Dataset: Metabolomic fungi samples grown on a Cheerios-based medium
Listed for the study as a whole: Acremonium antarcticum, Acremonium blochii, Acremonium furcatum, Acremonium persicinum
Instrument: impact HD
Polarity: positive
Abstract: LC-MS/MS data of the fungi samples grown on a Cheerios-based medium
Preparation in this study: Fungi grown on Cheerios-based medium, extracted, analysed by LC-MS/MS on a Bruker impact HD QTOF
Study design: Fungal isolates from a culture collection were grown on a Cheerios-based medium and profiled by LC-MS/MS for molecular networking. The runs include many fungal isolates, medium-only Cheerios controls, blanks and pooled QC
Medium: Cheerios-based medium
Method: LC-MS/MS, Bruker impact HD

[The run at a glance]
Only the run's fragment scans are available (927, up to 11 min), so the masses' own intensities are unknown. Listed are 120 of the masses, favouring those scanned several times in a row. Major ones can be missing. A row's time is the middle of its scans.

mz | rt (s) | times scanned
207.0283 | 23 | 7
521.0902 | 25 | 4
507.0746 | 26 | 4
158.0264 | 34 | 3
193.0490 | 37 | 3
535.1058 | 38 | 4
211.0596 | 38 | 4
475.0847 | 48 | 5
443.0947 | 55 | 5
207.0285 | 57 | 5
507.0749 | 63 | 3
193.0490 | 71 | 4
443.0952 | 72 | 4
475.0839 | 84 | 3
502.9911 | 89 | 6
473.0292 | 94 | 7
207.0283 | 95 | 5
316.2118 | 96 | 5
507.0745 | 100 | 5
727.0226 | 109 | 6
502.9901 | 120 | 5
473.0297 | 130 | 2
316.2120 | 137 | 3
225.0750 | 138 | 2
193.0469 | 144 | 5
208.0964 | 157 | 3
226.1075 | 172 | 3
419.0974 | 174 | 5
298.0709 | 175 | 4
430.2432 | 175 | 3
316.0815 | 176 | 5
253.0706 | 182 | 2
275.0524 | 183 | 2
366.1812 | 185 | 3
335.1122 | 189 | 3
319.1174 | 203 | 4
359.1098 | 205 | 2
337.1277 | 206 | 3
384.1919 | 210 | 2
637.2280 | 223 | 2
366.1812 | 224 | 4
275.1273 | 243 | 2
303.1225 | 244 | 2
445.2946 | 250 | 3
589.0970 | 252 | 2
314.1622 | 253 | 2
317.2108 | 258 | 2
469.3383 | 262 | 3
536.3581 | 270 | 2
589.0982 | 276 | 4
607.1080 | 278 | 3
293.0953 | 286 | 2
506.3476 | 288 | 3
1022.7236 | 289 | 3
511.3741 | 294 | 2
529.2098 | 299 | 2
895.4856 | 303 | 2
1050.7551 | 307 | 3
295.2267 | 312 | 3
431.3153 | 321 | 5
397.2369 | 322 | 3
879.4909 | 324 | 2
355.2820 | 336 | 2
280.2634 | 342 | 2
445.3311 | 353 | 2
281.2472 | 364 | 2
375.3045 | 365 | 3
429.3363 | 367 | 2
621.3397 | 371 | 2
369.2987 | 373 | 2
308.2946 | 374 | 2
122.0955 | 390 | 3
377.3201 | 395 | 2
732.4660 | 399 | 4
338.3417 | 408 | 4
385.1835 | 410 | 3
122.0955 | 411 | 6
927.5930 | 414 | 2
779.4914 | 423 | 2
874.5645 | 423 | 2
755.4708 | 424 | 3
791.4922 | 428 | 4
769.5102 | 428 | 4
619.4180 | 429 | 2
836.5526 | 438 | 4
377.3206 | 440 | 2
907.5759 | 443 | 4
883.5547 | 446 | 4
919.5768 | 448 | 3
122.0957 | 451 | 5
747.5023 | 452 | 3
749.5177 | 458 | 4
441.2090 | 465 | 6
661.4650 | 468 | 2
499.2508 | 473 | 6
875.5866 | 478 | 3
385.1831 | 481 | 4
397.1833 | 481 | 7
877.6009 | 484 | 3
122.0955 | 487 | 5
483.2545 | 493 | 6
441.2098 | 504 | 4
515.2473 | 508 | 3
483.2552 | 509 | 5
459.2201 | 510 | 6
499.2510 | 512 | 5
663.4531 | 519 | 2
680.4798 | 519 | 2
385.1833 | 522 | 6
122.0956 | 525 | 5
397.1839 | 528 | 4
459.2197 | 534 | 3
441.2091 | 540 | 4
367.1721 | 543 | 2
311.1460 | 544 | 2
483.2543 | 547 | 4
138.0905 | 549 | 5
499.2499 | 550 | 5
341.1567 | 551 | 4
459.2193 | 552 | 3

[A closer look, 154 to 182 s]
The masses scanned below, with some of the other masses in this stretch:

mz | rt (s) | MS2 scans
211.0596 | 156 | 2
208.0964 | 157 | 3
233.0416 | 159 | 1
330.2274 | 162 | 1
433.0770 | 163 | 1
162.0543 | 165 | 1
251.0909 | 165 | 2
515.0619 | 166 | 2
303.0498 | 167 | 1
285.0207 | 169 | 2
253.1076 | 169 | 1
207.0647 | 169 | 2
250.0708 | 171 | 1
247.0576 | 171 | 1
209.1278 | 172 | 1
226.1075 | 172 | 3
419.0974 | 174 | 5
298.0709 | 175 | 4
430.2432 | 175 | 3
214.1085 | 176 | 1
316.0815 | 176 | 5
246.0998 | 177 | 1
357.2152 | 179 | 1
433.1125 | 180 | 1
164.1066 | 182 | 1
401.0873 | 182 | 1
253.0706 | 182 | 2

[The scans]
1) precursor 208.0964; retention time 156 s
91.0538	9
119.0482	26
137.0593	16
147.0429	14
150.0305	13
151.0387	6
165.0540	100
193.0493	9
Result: Ion formula C11H14NO3+; adduct and structure open. Confidence 0.99.
Peak assignments: 91.0538 C7H7+; 119.0482 C8H7O+ (C3H7NO2 lost); 137.0593 C8H9O2+ (C3H5NO lost); 147.0429 C9H7O2+ (C2H7NO lost); 150.0305 C8H6O3+•; 151.0387 C8H7O3+ (C3H7N lost); 165.0540 C9H9O3+ (C2H5N lost)

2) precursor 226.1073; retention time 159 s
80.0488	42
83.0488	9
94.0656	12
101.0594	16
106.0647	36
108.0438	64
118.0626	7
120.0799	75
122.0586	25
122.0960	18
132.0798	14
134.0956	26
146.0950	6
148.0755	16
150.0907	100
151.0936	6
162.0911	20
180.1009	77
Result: Likely formula C11H15NO4 ([M+H]+, ion C11H16NO4+). Confidence 0.99.
Peak assignments: 80.0488 C5H6N+; 83.0488 C5H7O+; 94.0656 C6H8N+; 101.0594 C5H9O2+; 106.0647 C7H8N+; 108.0438 C6H6NO+; 120.0799 C8H10N+; 122.0586 C7H8NO+; 122.0960 C8H12N+; 132.0798 C9H10N+ (C2H6O4 lost); 134.0956 C9H12N+ (C2H4O4 lost); 146.0950 C10H12N+ (CH4O4 lost); 148.0755 C9H10NO+ (C2H6O3 lost); 150.0907 C9H12NO+ (C2H4O3 lost); 162.0911 C10H12NO+ (CH2O2 + H2O lost); 180.1009 C10H14NO2+ (CH2O2 lost)

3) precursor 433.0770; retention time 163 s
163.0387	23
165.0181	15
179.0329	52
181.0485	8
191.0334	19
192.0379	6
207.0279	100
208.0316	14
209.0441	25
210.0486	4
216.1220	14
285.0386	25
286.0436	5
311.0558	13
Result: Ion formula C20H17O11+; adduct and structure open. Confidence 0.92.
Peak assignments: 163.0387 C9H7O3+; 165.0181 C8H5O4+; 179.0329 C9H7O4+; 181.0485 C9H9O4+; 191.0334 C10H7O4+; 207.0279 C10H7O5+; 209.0441 C10H9O5+; 285.0386 C15H9O6+

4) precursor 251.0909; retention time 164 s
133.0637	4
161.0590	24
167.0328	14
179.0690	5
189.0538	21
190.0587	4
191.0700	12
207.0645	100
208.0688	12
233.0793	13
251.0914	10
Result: Likely formula C13H14O5 ([M+H]+, ion C13H15O5+). Confidence 0.97. Likely class: Benzopyrans.
Chance of each structure for C13H14O5 [M+H]+: 2-(2'-hydroxypropyl)-5-methyl-7,8-dihydroxy-chromone, Cc1cc(O)c(O)c2oc(CC(C)O)cc(=O)c12, p=0.24; not listed, p=0.76
Peak assignments: 133.0637 C9H9O+; 161.0590 C10H9O2+ (C3H6O3 lost); 167.0328 C8H7O4+ (C5H8O lost); 179.0690 C10H11O3+ (C3H4O2 lost); 189.0538 C11H9O3+ (C2H6O2 lost); 191.0700 C11H11O3+ (C2H4O2 lost); 207.0645 C11H11O4+ (C2H4O lost); 233.0793 C13H13O4+ (H2O lost); 251.0914 precursor

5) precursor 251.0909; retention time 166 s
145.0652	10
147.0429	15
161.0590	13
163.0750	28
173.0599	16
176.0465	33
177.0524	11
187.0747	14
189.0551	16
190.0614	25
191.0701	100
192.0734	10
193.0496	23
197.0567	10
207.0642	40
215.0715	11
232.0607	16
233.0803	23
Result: Likely formula C13H14O5 ([M+H]+, ion C13H15O5+). Confidence 0.95.
Chance of each structure for C13H14O5 [M+H]+: CC(=O)CC1(O)CC(=O)c2c(O)cc(O)cc2C1, p=0.12; CC(=O)C1c2cc(O)cc(O)c2C(=O)CC1(C)O, p=0.06; 6,7-dimethoxy-3-(2-oxopropyl)-3H-2-benzofuran-1-one, COc1ccc2c(c1OC)C(=O)OC2CC(C)=O, p=0.04; not listed, p=0.78
Peak assignments: 145.0652 C10H9O+; 147.0429 C9H7O2+; 161.0590 C10H9O2+ (C3H6O3 lost); 163.0750 C10H11O2+ (C3H4O3 lost); 173.0599 C11H9O2+ (C2H6O3 lost); 176.0465 C10H8O3+•; 187.0747 C12H11O2+ (CH2O2 + H2O lost); 190.0614 C11H10O3+•; 191.0701 C11H11O3+ (C2H4O2 lost); 193.0496 C10H9O4+ (C3H6O lost); 207.0642 C11H11O4+ (C2H4O lost); 233.0803 C13H13O4+ (H2O lost)

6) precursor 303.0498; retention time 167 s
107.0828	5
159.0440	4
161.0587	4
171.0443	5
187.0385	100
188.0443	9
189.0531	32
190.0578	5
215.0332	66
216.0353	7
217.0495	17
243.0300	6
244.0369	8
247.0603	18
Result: Ion formula C15H11O7+; adduct and structure open. Confidence 0.99.
Peak assignments: 159.0440 C10H7O2+; 171.0443 C11H7O2+; 187.0385 C11H7O3+; 189.0531 C11H9O3+; 215.0332 C12H7O4+ (C3H4O3 lost); 217.0495 C12H9O4+ (C3H2O3 lost); 247.0603 C13H11O5+ (C2O2 lost)

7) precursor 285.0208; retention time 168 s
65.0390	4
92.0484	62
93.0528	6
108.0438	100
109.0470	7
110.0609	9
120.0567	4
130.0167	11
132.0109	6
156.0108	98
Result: [M+H]+ of Sulfachloropyridazine (C10H9ClN4O2S); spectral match. Nc1ccc(S(=O)(=O)Nc2ccc(Cl)nn2)cc1. Class: Benzenoids / Benzene and substituted derivatives.
Peak assignments: 65.0390 C5H5+; 92.0484 C6H6N+ (*c1ccc(N)cc1); 108.0438 C6H6NO+; 130.0167 C4H5ClN3+ (*Nc1ccc(Cl)nn1); 156.0108 C6H6NO2S+ (*S(=O)(=O)c1ccc(N)cc1)

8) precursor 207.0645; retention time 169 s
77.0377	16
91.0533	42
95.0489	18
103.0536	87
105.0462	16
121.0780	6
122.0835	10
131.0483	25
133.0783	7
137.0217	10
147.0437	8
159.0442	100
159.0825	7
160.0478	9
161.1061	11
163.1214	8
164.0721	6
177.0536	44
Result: Ion formula C11H11O4+; adduct and structure open. Confidence 1.00.
Peak assignments: 77.0377 C6H5+; 91.0533 C7H7+; 95.0489 C6H7O+; 103.0536 C8H7+; 131.0483 C9H7O+ (C2H4O3 lost); 147.0437 C9H7O2+ (C2H4O2 lost); 159.0442 C10H7O2+ (CH4O2 lost); 177.0536 C10H9O3+ (CH2O lost)

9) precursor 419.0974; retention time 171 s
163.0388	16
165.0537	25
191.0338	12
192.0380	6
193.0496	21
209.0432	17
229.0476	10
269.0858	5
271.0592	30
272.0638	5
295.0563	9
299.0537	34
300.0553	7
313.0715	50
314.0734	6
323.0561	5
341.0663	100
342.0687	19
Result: Ion formula C20H19O10+; adduct and structure open.

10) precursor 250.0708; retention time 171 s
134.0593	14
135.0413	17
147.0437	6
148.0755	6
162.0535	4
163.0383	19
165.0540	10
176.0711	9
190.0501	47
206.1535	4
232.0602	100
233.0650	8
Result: Likely formula C12H11NO5 ([M+H]+, ion C12H12NO5+). Confidence 0.94.
Peak assignments: 134.0593 C8H8NO+; 147.0437 C9H7O2+; 148.0755 C9H10NO+; 162.0535 C9H8NO2+ (C3H4O3 lost); 163.0383 C9H7O3+ (C3H5NO2 lost); 165.0540 C9H9O3+ (C3H3NO2 lost); 190.0501 C10H8NO3+ (C2H4O2 lost); 232.0602 C12H10NO4+ (H2O lost)

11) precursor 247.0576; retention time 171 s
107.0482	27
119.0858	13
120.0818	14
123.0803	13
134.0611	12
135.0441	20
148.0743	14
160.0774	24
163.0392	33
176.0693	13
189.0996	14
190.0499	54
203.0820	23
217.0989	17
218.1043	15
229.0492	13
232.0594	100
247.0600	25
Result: Fragments with one fitting formula: 123.0803 C8H11O+, 119.0858 C9H11+. Formula: undetermined. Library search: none.

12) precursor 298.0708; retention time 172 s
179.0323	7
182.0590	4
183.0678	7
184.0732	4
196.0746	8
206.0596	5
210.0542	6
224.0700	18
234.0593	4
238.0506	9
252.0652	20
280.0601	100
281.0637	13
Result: Likely formula C16H11NO5 ([M+H]+, ion C16H12NO5+). Confidence 0.95.
Chance of each structure for C16H11NO5 [M+H]+: O=C(O)C=Cc1coc(C=C2Oc3ccccc3NC2=O)c1, p=0.06; O=C(O)C=Cc1ccc(C=C2Oc3ccccc3NC2=O)o1, p=0.05; not listed, p=0.89
Peak assignments: 179.0323 C9H7O4+; 182.0590 C12H8NO+; 196.0746 C13H10NO+; 206.0596 C14H8NO+ (C2H4O4 lost); 210.0542 C13H8NO2+ (C3H4O3 lost); 224.0700 C14H10NO2+ (C2H2O3 lost); 252.0652 C15H10NO3+ (CH2O2 lost); 280.0601 C16H10NO4+ (H2O lost)

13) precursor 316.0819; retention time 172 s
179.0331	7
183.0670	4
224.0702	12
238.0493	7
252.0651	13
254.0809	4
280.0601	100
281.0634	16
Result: Likely formula C16H13NO6 ([M+H]+, ion C16H14NO6+). Confidence 0.99.
Peak assignments: 179.0331 C9H7O4+; 224.0702 C14H10NO2+ (C2H4O4 lost); 238.0493 C14H8NO3+ (C2H6O3 lost); 252.0651 C15H10NO3+ (CH2O2 + H2O lost); 254.0809 C15H12NO3+ (CH2O3 lost); 280.0601 C16H10NO4+ (2 H2O lost)

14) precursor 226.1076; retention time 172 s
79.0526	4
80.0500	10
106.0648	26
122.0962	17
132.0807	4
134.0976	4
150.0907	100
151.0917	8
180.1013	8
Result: Likely formula C11H15NO4 ([M+H]+, ion C11H16NO4+). Confidence 0.93.
Chance of each structure for C11H15NO4 [M+H]+: O=C(O)CCCCn1cccc1C(=O)CO (in silico), p=0.13; not listed, p=0.87
Peak assignments: 80.0500 C5H6N+; 106.0648 C7H8N+; 122.0962 C8H12N+; 132.0807 C9H10N+ (C2H6O4 lost); 150.0907 C9H12NO+ (C2H4O3 lost); 180.1013 C10H14NO2+ (CH2O2 lost)

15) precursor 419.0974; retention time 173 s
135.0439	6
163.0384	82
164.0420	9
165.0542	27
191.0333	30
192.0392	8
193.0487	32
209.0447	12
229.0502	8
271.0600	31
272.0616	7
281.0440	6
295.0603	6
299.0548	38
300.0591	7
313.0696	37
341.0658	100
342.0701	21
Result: Ion formula C20H19O10+; adduct and structure open. Confidence 0.97.
Peak assignments: 135.0439 C8H7O2+; 163.0384 C9H7O3+; 165.0542 C9H9O3+; 191.0333 C10H7O4+; 193.0487 C10H9O4+; 209.0447 C10H9O5+; 271.0600 C15H11O5+; 281.0440 C16H9O5+; 295.0603 C17H11O5+; 299.0548 C16H11O6+; 313.0696 C17H13O6+; 341.0658 C18H13O7+ (C2H6O3 lost)

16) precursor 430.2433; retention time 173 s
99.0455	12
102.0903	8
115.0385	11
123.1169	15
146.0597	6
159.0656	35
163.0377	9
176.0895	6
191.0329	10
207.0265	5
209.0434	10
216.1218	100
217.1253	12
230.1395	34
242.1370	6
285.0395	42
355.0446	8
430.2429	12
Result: Ion formula probably C21H36NO8+. Confidence 0.57.
Peak assignments: 102.0903 C5H12NO+; 115.0385 C5H7O3+; 123.1169 C9H15+; 146.0597 C9H8NO+; 163.0377 C9H7O3+; 191.0329 C10H7O4+; 209.0434 C10H9O5+; 216.1218 C10H18NO4+; 242.1370 C12H20NO4+; 430.2429 precursor

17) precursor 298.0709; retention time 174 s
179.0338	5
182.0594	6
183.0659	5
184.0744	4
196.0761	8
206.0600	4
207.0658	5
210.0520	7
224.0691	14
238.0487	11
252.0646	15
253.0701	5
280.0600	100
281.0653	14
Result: Comes out with scan 13, and the two masses fit one molecule, C16H13NO6, as [M+H]+ there and [M+H-H2O]+ here. That would make the ion C16H12NO5+.
Chance of each structure for C16H11NO5 [M+H]+: O=C(O)C=Cc1coc(C=C2Oc3ccccc3NC2=O)c1, p=0.06; O=C(O)C=Cc1ccc(C=C2Oc3ccccc3NC2=O)o1, p=0.05; not listed, p=0.89
Peak assignments: 179.0338 C9H7O4+; 182.0594 C12H8NO+; 206.0600 C14H8NO+ (C2H4O4 lost); 224.0691 C14H10NO2+ (C2H2O3 lost); 238.0487 C14H8NO3+ (C2H4O2 lost); 252.0646 C15H10NO3+ (CH2O2 lost); 280.0600 C16H10NO4+ (H2O lost)

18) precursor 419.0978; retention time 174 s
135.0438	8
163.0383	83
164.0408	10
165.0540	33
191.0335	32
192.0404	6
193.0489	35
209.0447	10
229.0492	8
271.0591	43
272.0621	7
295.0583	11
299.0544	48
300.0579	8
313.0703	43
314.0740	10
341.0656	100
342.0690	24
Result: Ion formula C20H19O10+; adduct and structure open. Confidence 0.97.
Peak assignments: 135.0438 C8H7O2+; 163.0383 C9H7O3+; 165.0540 C9H9O3+; 191.0335 C10H7O4+; 193.0489 C10H9O4+; 209.0447 C10H9O5+; 229.0492 C13H9O4+; 271.0591 C15H11O5+; 295.0583 C17H11O5+; 299.0544 C16H11O6+; 313.0703 C17H13O6+; 341.0656 C18H13O7+ (C2H6O3 lost)

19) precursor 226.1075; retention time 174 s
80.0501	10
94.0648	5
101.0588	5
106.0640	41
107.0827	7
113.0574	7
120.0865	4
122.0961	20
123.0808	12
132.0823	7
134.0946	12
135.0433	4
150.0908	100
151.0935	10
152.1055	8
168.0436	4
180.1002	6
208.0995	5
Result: Likely formula C11H15NO4 ([M+H]+, ion C11H16NO4+). Confidence 0.92.
Chance of each structure for C11H15NO4 [M+H]+: O=C(O)CCCCn1cccc1C(=O)CO (in silico), p=0.13; not listed, p=0.87
Peak assignments: 80.0501 C5H6N+; 94.0648 C6H8N+; 101.0588 C5H9O2+; 106.0640 C7H8N+; 122.0961 C8H12N+; 123.0808 C8H11O+; 135.0433 C8H7O2+ (C3H9NO2 lost); 150.0908 C9H12NO+ (C2H4O3 lost); 152.1055 C9H14NO+ (C2H2O3 lost)

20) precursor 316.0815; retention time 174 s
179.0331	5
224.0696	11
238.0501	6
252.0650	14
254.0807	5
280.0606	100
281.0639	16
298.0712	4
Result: Likely formula C16H13NO6 ([M+H]+, ion C16H14NO6+). Confidence 0.99.
Peak assignments: 179.0331 C9H7O4+; 224.0696 C14H10NO2+ (C2H4O4 lost); 238.0501 C14H8NO3+ (C2H6O3 lost); 252.0650 C15H10NO3+ (CH2O2 + H2O lost); 254.0807 C15H12NO3+ (CH2O3 lost); 280.0606 C16H10NO4+ (2 H2O lost); 298.0712 C16H12NO5+ (H2O lost)

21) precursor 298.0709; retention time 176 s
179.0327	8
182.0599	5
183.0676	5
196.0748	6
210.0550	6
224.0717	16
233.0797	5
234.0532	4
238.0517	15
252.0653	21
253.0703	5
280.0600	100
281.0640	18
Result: Comes out with scan 13, and the two masses fit one molecule, C16H13NO6, as [M+H]+ there and [M+H-H2O]+ here. The ion is then C16H12NO5+.
Chance of each structure for C16H11NO5 [M+H]+: O=C(O)C=Cc1coc(C=C2Oc3ccccc3NC2=O)c1, p=0.06; O=C(O)C=Cc1ccc(C=C2Oc3ccccc3NC2=O)o1, p=0.05; not listed, p=0.89
Peak assignments: 179.0327 C9H7O4+; 182.0599 C12H8NO+; 196.0748 C13H10NO+; 210.0550 C13H8NO2+ (C3H4O3 lost); 234.0532 C15H8NO2+ (CH2O2 + H2O lost); 252.0653 C15H10NO3+ (CH2O2 lost); 280.0600 C16H10NO4+ (H2O lost)

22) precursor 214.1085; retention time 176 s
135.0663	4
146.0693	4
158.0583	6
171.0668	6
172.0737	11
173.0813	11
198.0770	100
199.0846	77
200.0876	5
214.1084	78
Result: Tentatively 2-Amino-3,8-dimethylimidazo-[4,5-f]quinoxaline (MeIQx), Cc1cnc2ccc3c(nc(N)n3C)c2n1 (C11H11N5, [M+H]+). Confidence 0.57.
Chance of each structure for C11H11N5 [M+H]+: 2-Amino-3,8-dimethylimidazo-[4,5-f]quinoxaline (MeIQx), Cc1cnc2ccc3c(nc(N)n3C)c2n1, p=0.57; Cc1ncnc2c3ncnc(C)c3n(C)c12, p=0.05; not listed, p=0.38
Peak assignments: 135.0663 C6H7N4+ (C5H5N lost); 171.0668 C9H7N4+ (C2H5N lost); 172.0737 C9H8N4+•; 173.0813 C9H9N4+ (C2H3N lost); 198.0770 C10H8N5+ (CH4 lost); 199.0846 C10H9N5+•; 214.1084 precursor

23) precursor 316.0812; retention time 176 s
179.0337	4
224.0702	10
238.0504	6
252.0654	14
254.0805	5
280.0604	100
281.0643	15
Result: Likely formula C16H13NO6 ([M+H]+, ion C16H14NO6+). Confidence 0.99.
Peak assignments: 179.0337 C9H7O4+; 224.0702 C14H10NO2+ (C2H4O4 lost); 252.0654 C15H10NO3+ (CH2O2 + H2O lost); 254.0805 C15H12NO3+ (CH2O3 lost); 280.0604 C16H10NO4+ (2 H2O lost)

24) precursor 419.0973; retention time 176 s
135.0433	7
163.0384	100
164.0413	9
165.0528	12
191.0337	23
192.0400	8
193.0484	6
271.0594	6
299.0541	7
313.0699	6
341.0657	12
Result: Ion formula C20H19O10+; adduct and structure open. Confidence 0.93.
Peak assignments: 135.0433 C8H7O2+; 163.0384 C9H7O3+; 191.0337 C10H7O4+; 193.0484 C10H9O4+; 271.0594 C15H11O5+; 299.0541 C16H11O6+; 313.0699 C17H13O6+; 341.0657 C18H13O7+ (C2H6O3 lost)

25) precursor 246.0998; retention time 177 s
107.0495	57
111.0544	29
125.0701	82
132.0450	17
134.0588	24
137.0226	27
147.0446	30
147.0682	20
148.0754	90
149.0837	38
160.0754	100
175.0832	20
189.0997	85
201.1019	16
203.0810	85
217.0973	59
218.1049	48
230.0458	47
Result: Neutral losses: CO to 218.1049. Fragments with one fitting formula: 111.0544 C5H7N2O+, 107.0495 C7H7O+. Formula: undetermined. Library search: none.

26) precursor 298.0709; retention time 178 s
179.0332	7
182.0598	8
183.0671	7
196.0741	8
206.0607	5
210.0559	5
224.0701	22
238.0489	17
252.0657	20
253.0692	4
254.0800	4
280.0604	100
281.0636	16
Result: Comes out with scan 13, and together they fit one molecule, C16H13NO6, as [M+H]+ there and [M+H-H2O]+ here. So this ion is probably C16H12NO5+.
Chance of each structure for C16H11NO5 [M+H]+: O=C(O)C=Cc1coc(C=C2Oc3ccccc3NC2=O)c1, p=0.06; O=C(O)C=Cc1ccc(C=C2Oc3ccccc3NC2=O)o1, p=0.05; not listed, p=0.89
Peak assignments: 179.0332 C9H7O4+; 182.0598 C12H8NO+; 196.0741 C13H10NO+; 224.0701 C14H10NO2+ (C2H2O3 lost); 238.0489 C14H8NO3+ (C2H4O2 lost); 252.0657 C15H10NO3+ (CH2O2 lost); 254.0800 C15H12NO3+ (CO2 lost); 280.0604 C16H10NO4+ (H2O lost)

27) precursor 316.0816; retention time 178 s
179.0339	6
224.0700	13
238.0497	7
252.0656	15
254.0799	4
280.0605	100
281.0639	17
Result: Likely formula C16H13NO6 ([M+H]+, ion C16H14NO6+). Confidence 0.99.
Peak assignments: 179.0339 C9H7O4+; 224.0700 C14H10NO2+ (C2H4O4 lost); 238.0497 C14H8NO3+ (C2H6O3 lost); 252.0656 C15H10NO3+ (CH2O2 + H2O lost); 254.0799 C15H12NO3+ (CH2O3 lost); 280.0605 C16H10NO4+ (2 H2O lost)

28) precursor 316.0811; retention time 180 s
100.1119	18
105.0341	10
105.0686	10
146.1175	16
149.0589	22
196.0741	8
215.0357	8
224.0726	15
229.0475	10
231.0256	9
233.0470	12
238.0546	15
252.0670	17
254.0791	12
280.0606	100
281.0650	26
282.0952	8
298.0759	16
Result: Likely formula C16H13NO6 ([M+H]+, ion C16H14NO6+). Confidence 0.78.
Peak assignments: 105.0686 C8H9+; 149.0589 C9H9O2+; 196.0741 C13H10NO+; 229.0475 C13H9O4+ (C3H5NO2 lost); 254.0791 C15H12NO3+ (CH2O3 lost); 280.0606 C16H10NO4+ (2 H2O lost)

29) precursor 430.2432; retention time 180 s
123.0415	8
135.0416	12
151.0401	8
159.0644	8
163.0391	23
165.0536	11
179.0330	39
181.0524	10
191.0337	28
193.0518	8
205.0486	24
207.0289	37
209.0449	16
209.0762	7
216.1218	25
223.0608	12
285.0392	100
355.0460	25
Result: Ion formula C21H36NO8+; adduct and structure open. This scan alone may not settle the call. Confidence 0.96.
Peak assignments: 159.0644 C7H11O4+; 163.0391 C9H7O3+; 165.0536 C9H9O3+; 179.0330 C9H7O4+; 191.0337 C10H7O4+; 205.0486 C11H9O4+; 207.0289 C10H7O5+; 216.1218 C10H18NO4+; 223.0608 C14H9NO2+•

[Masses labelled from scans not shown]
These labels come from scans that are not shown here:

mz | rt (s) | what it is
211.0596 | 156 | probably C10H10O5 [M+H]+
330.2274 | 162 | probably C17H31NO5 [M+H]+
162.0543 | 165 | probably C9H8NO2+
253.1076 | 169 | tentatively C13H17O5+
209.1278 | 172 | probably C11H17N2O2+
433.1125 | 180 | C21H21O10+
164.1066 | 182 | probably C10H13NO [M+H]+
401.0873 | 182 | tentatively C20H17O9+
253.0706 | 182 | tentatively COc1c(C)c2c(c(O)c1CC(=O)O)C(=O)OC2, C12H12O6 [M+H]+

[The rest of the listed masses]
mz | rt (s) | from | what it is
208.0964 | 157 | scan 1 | C11H14NO3+
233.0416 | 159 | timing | probably [M+Na]+ of the molecule that gives 211.0596 (C10H10O5)
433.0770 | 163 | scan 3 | C20H17O11+
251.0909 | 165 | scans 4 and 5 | probably C13H14O5 [M+H]+
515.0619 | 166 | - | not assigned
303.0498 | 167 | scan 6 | C15H11O7+
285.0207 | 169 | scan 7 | putatively Sulfachloropyridazine, C10H9ClN4O2S [M+H]+, often an added standard
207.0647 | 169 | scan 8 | C11H11O4+
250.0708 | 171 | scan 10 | probably C12H11NO5 [M+H]+
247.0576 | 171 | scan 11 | not assigned
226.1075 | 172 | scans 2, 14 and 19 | probably C11H15NO4 [M+H]+
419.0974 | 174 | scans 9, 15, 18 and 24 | probably C20H19O10+
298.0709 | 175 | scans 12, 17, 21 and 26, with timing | probably [M+H-H2O]+ of the molecule that gives 316.0815 (C16H13NO6)
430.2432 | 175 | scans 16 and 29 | tentatively C21H36NO8+
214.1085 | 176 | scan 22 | tentatively 2-Amino-3,8-dimethylimidazo-[4,5-f]quinoxaline (MeIQx), C11H11N5 [M+H]+
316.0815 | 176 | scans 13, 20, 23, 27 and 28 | probably C16H13NO6 [M+H]+
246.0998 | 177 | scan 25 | not assigned
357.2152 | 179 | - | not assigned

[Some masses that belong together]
- At 156 s, 2 masses probably come from one molecule, C10H10O5: 211.0596 [M+H]+ and 233.0416 [M+Na]+.
- At 176 s, 2 masses probably come from one molecule, C16H13NO6: 316.0815 [M+H]+ and 298.0709 [M+H-H2O]+.